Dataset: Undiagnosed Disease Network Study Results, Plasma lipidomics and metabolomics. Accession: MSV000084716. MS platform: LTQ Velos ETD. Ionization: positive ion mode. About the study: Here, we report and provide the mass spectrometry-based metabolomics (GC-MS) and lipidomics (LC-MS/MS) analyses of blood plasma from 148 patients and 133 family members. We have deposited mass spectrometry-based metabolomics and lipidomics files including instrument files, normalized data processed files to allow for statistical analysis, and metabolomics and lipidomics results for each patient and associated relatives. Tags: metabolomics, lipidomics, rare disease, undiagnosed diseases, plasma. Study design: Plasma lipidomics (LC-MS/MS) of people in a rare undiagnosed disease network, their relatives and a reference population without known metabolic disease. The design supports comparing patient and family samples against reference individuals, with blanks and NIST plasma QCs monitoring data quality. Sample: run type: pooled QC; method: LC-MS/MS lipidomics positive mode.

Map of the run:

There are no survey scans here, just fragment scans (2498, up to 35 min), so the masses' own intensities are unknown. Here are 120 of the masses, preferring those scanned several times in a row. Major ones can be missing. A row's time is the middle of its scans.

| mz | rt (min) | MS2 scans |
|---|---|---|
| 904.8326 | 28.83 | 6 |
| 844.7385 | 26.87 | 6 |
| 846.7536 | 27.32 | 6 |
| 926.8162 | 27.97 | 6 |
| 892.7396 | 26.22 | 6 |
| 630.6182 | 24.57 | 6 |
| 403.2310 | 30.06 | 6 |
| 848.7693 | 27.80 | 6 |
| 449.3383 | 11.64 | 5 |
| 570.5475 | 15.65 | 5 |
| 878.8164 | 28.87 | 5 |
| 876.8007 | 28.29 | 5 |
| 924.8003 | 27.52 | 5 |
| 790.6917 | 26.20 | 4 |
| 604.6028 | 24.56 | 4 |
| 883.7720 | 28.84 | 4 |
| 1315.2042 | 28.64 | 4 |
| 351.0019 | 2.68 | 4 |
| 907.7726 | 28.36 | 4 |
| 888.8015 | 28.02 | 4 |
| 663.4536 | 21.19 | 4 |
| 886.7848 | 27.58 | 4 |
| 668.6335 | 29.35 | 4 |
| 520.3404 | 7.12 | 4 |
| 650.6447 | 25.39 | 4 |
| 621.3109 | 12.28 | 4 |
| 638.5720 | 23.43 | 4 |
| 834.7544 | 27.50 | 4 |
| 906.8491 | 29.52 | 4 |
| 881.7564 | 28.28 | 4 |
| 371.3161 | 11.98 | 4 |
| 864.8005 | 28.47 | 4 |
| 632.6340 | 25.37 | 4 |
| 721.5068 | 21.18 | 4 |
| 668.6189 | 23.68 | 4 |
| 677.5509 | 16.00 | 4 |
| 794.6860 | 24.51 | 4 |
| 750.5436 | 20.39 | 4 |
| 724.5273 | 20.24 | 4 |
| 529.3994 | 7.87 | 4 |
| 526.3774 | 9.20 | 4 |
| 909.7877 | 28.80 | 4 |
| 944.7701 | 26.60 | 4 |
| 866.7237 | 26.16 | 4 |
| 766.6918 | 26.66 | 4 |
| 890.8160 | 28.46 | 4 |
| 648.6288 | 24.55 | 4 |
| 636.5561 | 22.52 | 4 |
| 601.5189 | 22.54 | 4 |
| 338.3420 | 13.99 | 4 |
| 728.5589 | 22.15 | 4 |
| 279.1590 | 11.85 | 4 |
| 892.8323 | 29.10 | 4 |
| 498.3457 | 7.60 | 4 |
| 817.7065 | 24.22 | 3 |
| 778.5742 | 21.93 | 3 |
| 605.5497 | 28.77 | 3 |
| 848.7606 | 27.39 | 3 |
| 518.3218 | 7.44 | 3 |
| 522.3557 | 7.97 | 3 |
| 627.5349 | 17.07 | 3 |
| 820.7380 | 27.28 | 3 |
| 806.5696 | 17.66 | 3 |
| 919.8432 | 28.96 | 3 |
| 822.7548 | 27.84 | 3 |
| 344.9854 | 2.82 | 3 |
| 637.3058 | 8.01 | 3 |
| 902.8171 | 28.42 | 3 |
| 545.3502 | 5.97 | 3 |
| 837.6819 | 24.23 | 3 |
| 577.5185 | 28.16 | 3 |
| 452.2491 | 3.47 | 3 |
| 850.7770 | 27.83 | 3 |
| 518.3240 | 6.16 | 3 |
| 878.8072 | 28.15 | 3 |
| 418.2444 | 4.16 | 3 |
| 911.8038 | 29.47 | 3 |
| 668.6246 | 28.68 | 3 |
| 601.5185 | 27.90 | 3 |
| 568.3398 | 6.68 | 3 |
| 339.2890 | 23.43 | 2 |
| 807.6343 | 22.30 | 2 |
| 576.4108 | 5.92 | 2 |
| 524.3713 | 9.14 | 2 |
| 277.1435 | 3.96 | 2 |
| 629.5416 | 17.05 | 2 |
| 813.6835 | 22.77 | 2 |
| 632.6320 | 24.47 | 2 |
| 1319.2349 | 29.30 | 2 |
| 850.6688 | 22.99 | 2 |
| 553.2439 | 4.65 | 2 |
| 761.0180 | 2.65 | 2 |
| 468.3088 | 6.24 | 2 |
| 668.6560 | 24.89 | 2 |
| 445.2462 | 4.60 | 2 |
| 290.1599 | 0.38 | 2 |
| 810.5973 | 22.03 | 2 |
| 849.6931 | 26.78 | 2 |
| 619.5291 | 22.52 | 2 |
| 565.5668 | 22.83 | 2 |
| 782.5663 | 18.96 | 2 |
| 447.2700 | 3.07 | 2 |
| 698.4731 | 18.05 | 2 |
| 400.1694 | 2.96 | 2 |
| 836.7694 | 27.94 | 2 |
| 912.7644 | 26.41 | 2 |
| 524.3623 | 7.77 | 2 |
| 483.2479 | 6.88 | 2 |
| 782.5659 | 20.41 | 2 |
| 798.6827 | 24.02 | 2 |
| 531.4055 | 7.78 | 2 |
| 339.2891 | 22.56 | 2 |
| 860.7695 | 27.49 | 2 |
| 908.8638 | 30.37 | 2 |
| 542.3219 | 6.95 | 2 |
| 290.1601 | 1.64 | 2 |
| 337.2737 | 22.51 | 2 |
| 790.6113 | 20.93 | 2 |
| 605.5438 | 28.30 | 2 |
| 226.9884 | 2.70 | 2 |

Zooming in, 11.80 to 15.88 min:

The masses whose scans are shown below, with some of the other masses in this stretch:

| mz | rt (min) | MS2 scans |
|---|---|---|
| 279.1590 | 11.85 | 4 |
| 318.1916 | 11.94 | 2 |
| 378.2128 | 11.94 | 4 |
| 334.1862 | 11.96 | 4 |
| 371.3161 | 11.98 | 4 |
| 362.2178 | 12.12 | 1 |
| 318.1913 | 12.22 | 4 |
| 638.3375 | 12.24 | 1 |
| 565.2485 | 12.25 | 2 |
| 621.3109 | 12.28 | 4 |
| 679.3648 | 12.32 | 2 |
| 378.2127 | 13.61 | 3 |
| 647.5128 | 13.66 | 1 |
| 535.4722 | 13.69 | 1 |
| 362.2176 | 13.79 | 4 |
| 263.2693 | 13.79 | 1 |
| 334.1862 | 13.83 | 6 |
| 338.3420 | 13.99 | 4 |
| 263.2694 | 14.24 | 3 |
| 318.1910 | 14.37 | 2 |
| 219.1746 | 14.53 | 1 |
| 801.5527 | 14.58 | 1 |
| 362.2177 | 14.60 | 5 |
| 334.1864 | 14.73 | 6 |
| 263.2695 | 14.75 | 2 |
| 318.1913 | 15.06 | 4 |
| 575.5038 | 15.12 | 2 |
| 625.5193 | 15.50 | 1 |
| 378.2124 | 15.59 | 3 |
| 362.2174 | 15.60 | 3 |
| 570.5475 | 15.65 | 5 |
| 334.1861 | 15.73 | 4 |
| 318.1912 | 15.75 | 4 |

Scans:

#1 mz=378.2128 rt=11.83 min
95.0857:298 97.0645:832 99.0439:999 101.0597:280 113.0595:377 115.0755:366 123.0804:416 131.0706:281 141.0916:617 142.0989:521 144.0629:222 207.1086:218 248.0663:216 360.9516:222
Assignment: Best ion formula, uncertain: C17H32NO8+. The call may need more than this one scan.
Assigned peaks:
- 141.0916: C8H13O2+
- 131.0706: C6H11O3+
- 123.0804: C8H11O+
- 115.0755: C6H11O2+
- 113.0595: C6H9O2+
- 101.0597: C5H9O2+
- 99.0439: C5H7O2+
- 97.0645: C6H9O+
- 95.0857: C7H11+

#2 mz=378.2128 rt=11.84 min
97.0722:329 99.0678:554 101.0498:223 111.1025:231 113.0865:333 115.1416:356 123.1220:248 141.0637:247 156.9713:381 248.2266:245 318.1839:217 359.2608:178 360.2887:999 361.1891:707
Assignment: No confident match or formula.

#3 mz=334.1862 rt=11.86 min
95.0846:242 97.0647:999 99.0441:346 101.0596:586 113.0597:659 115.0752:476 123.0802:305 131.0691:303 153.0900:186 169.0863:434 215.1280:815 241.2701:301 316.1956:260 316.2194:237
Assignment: Best ion formula, uncertain: C15H28NO7+. The call may need more than this one scan.
Assigned peaks:
- 215.1280: C11H19O4+ (loss of C4H9NO3)
- 169.0863: C9H13O3+ (loss of C6H15NO4)
- 123.0802: C8H11O+
- 115.0752: C6H11O2+
- 113.0597: C6H9O2+
- 101.0596: C5H9O2+
- 99.0441: C5H7O2+
- 97.0647: C6H9O+

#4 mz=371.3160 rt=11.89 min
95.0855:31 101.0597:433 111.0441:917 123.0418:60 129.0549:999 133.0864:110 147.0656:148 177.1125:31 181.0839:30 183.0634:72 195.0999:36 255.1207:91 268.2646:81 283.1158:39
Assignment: [M+H]+ of C22H42O4; best candidate, uncertain: Di(2-ethylhexyl) adipate, CCCCC(CC)COC(=O)CCCCC(=O)OCC(CC)CCCC. Likely class: Fatty Acyls.
Assigned peaks:
- 147.0656: C6H11O4+
- 129.0549: C6H9O3+
- 111.0441: C6H7O2+
- 101.0597: C5H9O2+
Structure candidates for C22H42O4 [M+H]+, most likely first:
- Di(2-ethylhexyl) adipate, CCCCC(CC)COC(=O)CCCCC(=O)OCC(CC)CCCC (0.67)
- Dioctyl adipate, CCCCCCCCOC(=O)CCCCC(=O)OCCCCCCCC (0.11)
- none of these (0.22)

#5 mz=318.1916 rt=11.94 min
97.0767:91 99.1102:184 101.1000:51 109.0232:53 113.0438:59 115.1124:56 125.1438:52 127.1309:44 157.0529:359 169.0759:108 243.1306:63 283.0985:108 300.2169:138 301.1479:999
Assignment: Composition C15H28NO6+; not identified further. This scan alone may not settle the call. Some main peaks are unassigned, so the spectrum may be mixed.

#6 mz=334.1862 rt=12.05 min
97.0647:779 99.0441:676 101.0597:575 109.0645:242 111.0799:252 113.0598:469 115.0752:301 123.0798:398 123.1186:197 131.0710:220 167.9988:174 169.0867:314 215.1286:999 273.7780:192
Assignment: Likely formula C15H24O7 ([M+NH4]+, ion C15H28NO7+). This scan alone may not settle the call.
Assigned peaks:
- 215.1286: C11H19O4+ (loss of C4H9NO3)
- 169.0867: C9H13O3+ (loss of C6H15NO4)
- 131.0710: C6H11O3+
- 123.0798: C8H11O+
- 115.0752: C6H11O2+
- 113.0598: C6H9O2+
- 111.0799: C7H11O+
- 109.0645: C7H9O+
- 101.0597: C5H9O2+
- 99.0441: C5H7O2+
- 97.0647: C6H9O+

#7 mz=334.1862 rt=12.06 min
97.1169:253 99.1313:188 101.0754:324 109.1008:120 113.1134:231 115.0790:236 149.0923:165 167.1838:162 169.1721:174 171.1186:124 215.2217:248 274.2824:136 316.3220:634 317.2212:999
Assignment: Composition C15H28NO7+; not identified further. This scan alone may not settle the call.

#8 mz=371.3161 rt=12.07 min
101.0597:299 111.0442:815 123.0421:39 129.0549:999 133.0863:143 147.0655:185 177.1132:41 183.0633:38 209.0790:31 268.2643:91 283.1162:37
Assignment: [M+H]+ of C22H42O4; best candidate, uncertain: Di(2-ethylhexyl) adipate, CCCCC(CC)COC(=O)CCCCC(=O)OCC(CC)CCCC. Likely class: Fatty Acyls.
Assigned peaks:
- 147.0655: C6H11O4+
- 129.0549: C6H9O3+
- 111.0442: C6H7O2+
- 101.0597: C5H9O2+
Structure candidates for C22H42O4 [M+H]+, most likely first:
- Di(2-ethylhexyl) adipate, CCCCC(CC)COC(=O)CCCCC(=O)OCC(CC)CCCC (0.67)
- Dioctyl adipate, CCCCCCCCOC(=O)CCCCC(=O)OCCCCCCCC (0.11)
- none of these (0.22)

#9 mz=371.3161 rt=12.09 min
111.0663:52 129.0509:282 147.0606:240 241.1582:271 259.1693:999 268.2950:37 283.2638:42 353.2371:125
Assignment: Composition C22H43O4+; not identified further. This scan alone may not settle the call. Some main peaks are unassigned, so the spectrum may be mixed.

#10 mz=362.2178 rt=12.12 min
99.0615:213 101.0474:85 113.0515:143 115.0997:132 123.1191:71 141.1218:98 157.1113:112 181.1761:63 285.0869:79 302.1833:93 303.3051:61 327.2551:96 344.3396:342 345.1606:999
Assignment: Composition C17H32NO7+; not identified further. This scan alone may not settle the call.

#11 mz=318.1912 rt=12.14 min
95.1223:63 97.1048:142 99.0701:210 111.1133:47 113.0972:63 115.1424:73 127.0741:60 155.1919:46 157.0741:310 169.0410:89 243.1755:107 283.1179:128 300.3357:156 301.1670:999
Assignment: Best ion formula, uncertain: C15H28NO6+. This scan alone may not settle the call.

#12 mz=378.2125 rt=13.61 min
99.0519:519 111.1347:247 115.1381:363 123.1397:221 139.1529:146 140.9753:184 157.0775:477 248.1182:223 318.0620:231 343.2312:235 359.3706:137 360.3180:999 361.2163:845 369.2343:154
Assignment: Best ion formula, uncertain: C17H32NO8+. This scan alone may not settle the call.

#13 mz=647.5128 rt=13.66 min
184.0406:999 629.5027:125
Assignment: Best ion formula, uncertain: C35H72N2O6P+. This scan alone may not settle the call.
Assigned peaks:
- 629.5027: C35H70N2O5P+ (loss of H2O)

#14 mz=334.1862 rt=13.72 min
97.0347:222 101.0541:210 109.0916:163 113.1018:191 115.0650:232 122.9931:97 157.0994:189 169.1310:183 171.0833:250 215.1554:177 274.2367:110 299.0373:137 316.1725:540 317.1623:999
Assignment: Best ion formula, uncertain: C15H28NO7+. This scan alone may not settle the call.

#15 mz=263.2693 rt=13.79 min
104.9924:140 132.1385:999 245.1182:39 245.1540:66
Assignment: Best ion formula, uncertain: C14H35N2O2+.
Assigned peaks:
- 132.1385: C7H18NO+ (loss of C7H17NO)

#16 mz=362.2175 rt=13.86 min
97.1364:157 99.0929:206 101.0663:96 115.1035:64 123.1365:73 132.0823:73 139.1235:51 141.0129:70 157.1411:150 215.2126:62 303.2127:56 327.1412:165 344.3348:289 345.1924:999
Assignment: Likely formula C17H28O7 ([M+NH4]+, ion C17H32NO7+). This scan alone may not settle the call.
Assigned peaks:
- 345.1924: C17H29O7+ (loss of NH3)

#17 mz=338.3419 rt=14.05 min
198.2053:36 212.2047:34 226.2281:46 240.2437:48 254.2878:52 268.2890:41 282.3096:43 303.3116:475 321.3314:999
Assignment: Composition C22H44NO+; not identified further. This scan alone may not settle the call. Some main peaks are unassigned, so the spectrum may be mixed.

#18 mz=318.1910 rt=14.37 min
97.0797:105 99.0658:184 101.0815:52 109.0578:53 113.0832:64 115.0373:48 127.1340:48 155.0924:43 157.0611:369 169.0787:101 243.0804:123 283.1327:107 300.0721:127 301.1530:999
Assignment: Composition C15H28NO6+; not identified further. This scan alone may not settle the call.

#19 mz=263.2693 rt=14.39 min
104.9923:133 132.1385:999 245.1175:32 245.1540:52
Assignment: Best ion formula, uncertain: C14H35N2O2+.
Assigned peaks:
- 132.1385: C7H18NO+ (loss of C7H17NO)

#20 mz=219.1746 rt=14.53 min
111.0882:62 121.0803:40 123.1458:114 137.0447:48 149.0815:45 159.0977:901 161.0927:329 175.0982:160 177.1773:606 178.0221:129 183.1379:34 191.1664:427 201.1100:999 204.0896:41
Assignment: Best ion formula, uncertain: C15H23O+. This scan alone may not settle the call.

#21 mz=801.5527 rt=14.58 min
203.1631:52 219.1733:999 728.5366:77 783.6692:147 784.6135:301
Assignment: Best ion formula, uncertain: C48H73N4O6+.
Assigned peaks:
- 728.5366: C46H70N3O4+ (loss of C2H3NO2)
- 219.1733: C13H21N3+•
Structure candidates for C48H69N3O6 [M+NH4]+, most likely first:
- Irganox 3114, CC(C)(C)c1cc(Cn2c(=O)n(Cc3cc(C(C)(C)C)c(O)c(C(C)(C)C)c3)c(=O)n(Cc3cc(C(C)(C)C)c(O)c(C(C)(C)C)c3)c2=O)cc(C(C)(C)C)c1O (0.22)
- none of these (0.78)

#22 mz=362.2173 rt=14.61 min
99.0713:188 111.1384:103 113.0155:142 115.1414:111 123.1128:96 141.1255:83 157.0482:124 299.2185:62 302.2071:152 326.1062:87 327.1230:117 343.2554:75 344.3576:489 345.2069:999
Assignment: Composition C17H32NO7+; not identified further. This scan alone may not settle the call.

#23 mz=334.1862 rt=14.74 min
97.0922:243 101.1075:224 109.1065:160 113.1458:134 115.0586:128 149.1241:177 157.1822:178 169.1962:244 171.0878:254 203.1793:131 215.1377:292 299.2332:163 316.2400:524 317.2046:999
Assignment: Fragments with one fitting formula: 171.0878 C6H11N4O2+, 101.1075 C5H13N2+.

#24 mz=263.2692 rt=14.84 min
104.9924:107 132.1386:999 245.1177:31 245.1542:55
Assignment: Best ion formula, uncertain: C14H35N2O2+.
Assigned peaks:
- 132.1386: C7H18NO+ (loss of C7H17NO)

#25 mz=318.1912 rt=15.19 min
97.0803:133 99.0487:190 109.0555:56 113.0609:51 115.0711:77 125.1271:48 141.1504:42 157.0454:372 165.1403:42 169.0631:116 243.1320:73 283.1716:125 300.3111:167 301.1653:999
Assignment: Composition C15H28NO6+; not identified further. This scan alone may not settle the call.

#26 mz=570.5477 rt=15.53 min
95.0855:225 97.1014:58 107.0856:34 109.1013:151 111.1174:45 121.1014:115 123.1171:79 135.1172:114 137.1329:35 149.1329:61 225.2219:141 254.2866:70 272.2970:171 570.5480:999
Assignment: Fragments with one fitting formula: 149.1329 C11H17+, 137.1329 C10H17+, 135.1172 C10H15+, 123.1171 C9H15+, 121.1014 C9H13+, 111.1174 C8H15+, 109.1013 C8H13+, 107.0856 C8H11+, 97.1014 C7H13+, 95.0855 C7H11+.

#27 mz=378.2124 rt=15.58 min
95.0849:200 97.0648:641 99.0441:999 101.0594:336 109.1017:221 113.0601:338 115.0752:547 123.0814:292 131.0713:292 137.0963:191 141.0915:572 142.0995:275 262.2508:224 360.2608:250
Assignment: Best ion formula, uncertain: C17H32NO8+. The call may need more than this one scan.
Assigned peaks:
- 141.0915: C8H13O2+
- 137.0963: C9H13O+
- 131.0713: C6H11O3+
- 123.0814: C8H11O+
- 115.0752: C6H11O2+
- 113.0601: C6H9O2+
- 109.1017: C8H13+
- 101.0594: C5H9O2+
- 99.0441: C5H7O2+
- 97.0648: C6H9O+
- 95.0849: C7H11+

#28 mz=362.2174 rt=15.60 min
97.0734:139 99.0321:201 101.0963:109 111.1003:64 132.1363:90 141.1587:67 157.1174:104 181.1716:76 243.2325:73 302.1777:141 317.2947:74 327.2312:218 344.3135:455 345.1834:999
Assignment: Composition C17H32NO7+; not identified further. This scan alone may not settle the call.

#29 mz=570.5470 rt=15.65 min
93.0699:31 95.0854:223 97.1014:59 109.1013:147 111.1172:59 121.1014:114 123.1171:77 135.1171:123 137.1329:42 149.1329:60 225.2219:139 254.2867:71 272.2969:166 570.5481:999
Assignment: Fragments with one fitting formula: 149.1329 C11H17+, 137.1329 C10H17+, 135.1171 C10H15+, 123.1171 C9H15+, 121.1014 C9H13+, 111.1172 C8H15+, 109.1013 C8H13+, 97.1014 C7H13+, 95.0854 C7H11+, 93.0699 C7H9+.

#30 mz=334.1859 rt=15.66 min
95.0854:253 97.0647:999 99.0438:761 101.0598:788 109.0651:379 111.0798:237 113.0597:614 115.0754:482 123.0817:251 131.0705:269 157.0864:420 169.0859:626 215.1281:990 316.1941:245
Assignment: Best ion formula, uncertain: C15H28NO7+. The call may need more than this one scan.
Assigned peaks:
- 215.1281: C11H19O4+ (loss of C4H9NO3)
- 169.0859: C9H13O3+ (loss of C6H15NO4)
- 157.0864: C8H13O3+ (loss of C7H15NO4)
- 131.0705: C6H11O3+
- 115.0754: C6H11O2+
- 113.0597: C6H9O2+
- 111.0798: C7H11O+
- 109.0651: C7H9O+
- 101.0598: C5H9O2+
- 99.0438: C5H7O2+
- 97.0647: C6H9O+
- 95.0854: C7H11+

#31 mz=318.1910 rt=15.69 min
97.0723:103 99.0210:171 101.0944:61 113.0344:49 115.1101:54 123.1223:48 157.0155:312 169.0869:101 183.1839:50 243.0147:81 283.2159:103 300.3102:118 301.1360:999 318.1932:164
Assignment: Best ion formula, uncertain: C15H28NO6+. This scan alone may not settle the call. Some main peaks are unassigned, so the spectrum may be mixed.

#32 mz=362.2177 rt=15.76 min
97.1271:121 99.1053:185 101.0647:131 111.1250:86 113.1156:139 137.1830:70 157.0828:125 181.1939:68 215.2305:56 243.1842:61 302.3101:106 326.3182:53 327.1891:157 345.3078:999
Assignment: Composition C17H32NO7+; not identified further. This scan alone may not settle the call.

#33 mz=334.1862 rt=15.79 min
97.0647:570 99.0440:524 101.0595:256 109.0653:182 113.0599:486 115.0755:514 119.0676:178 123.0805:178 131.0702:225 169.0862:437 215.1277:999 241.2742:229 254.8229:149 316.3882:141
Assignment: Best ion formula, uncertain: C15H28NO7+. The call may need more than this one scan.
Assigned peaks:
- 215.1277: C11H19O4+ (loss of C4H9NO3)
- 169.0862: C9H13O3+ (loss of C6H15NO4)
- 131.0702: C6H11O3+
- 123.0805: C8H11O+
- 115.0755: C6H11O2+
- 113.0599: C6H9O2+
- 109.0653: C7H9O+
- 101.0595: C5H9O2+
- 99.0440: C5H7O2+
- 97.0647: C6H9O+

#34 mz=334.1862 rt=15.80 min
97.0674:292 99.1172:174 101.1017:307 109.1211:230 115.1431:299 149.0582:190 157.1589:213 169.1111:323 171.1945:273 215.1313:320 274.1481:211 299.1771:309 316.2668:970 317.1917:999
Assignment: Fragments with one fitting formula: 157.1589 C10H21O+, 99.1172 C7H15+.

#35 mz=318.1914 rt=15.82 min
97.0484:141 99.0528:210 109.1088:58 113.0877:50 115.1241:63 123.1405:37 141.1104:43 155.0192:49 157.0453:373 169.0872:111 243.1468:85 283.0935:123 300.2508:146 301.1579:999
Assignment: Composition C15H28NO6+; not identified further. This scan alone may not settle the call. Some main peaks are unassigned, so the spectrum may be mixed.

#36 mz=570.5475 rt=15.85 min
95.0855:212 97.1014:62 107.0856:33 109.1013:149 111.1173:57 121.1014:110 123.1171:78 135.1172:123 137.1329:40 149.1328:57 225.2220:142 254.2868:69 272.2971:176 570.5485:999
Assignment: Fragments with one fitting formula: 149.1328 C11H17+, 137.1329 C10H17+, 135.1172 C10H15+, 123.1171 C9H15+, 121.1014 C9H13+, 111.1173 C8H15+, 109.1013 C8H13+, 107.0856 C8H11+, 97.1014 C7H13+, 95.0855 C7H11+.

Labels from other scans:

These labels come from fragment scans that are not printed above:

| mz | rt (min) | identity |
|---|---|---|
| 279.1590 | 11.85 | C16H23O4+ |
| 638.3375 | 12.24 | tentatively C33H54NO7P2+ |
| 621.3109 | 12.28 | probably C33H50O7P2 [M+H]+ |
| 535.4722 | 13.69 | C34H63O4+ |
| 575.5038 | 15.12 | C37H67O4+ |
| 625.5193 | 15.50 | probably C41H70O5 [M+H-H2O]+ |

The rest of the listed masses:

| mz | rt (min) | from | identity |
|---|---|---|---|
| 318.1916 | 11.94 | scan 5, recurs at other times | probably C15H28NO6+ (the spectrum may be mixed) (perhaps background, or a peak's tail) |
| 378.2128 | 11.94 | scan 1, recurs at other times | tentatively C17H32NO8+ (perhaps background, or a peak's tail) |
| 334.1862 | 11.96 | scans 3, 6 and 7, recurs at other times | probably C15H24O7 [M+NH4]+ (perhaps background, or a peak's tail) |
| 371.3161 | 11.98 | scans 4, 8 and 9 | tentatively Di(2-ethylhexyl) adipate, C22H42O4 [M+H]+, usually a lab contaminant |
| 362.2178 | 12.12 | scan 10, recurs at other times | probably C17H32NO7+ (perhaps background, or a peak's tail) |
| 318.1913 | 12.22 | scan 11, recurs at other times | tentatively C15H28NO6+ (perhaps background, or a peak's tail) |
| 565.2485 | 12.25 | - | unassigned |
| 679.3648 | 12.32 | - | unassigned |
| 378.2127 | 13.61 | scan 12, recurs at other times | tentatively C17H32NO8+ (perhaps background, or a peak's tail) |
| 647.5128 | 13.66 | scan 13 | tentatively C35H72N2O6P+ |
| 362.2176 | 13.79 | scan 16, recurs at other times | probably C17H28O7 [M+NH4]+ (perhaps background, or a peak's tail) |
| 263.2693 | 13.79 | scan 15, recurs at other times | tentatively C14H35N2O2+ (perhaps background, or a peak's tail) |
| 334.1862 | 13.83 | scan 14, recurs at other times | tentatively C15H28NO7+ (perhaps background, or a peak's tail) |
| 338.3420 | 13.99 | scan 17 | probably C22H44NO+ (the spectrum may be mixed) |
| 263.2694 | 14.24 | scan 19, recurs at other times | tentatively C14H35N2O2+ (perhaps background, or a peak's tail) |
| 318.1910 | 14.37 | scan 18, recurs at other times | probably C15H28NO6+ (perhaps background, or a peak's tail) |
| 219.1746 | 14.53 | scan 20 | tentatively C15H23O+ |
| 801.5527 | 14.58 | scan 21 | tentatively C48H73N4O6+ |
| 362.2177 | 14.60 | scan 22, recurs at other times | probably C17H32NO7+ (perhaps background, or a peak's tail) |
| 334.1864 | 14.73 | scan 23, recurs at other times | unassigned (perhaps background, or a peak's tail) |
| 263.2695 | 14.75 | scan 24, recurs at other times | tentatively C14H35N2O2+ (perhaps background, or a peak's tail) |
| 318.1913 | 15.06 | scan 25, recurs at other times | probably C15H28NO6+ (perhaps background, or a peak's tail) |
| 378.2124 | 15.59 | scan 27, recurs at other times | tentatively C17H32NO8+ (perhaps background, or a peak's tail) |
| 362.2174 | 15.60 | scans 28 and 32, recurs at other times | probably C17H32NO7+ (perhaps background, or a peak's tail) |
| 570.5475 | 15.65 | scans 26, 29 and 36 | unassigned |
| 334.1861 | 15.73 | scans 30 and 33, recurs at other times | tentatively C15H28NO7+ (perhaps background, or a peak's tail) |
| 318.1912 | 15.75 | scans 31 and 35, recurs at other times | tentatively C15H28NO6+ (the spectrum may be mixed) (perhaps background, or a peak's tail) |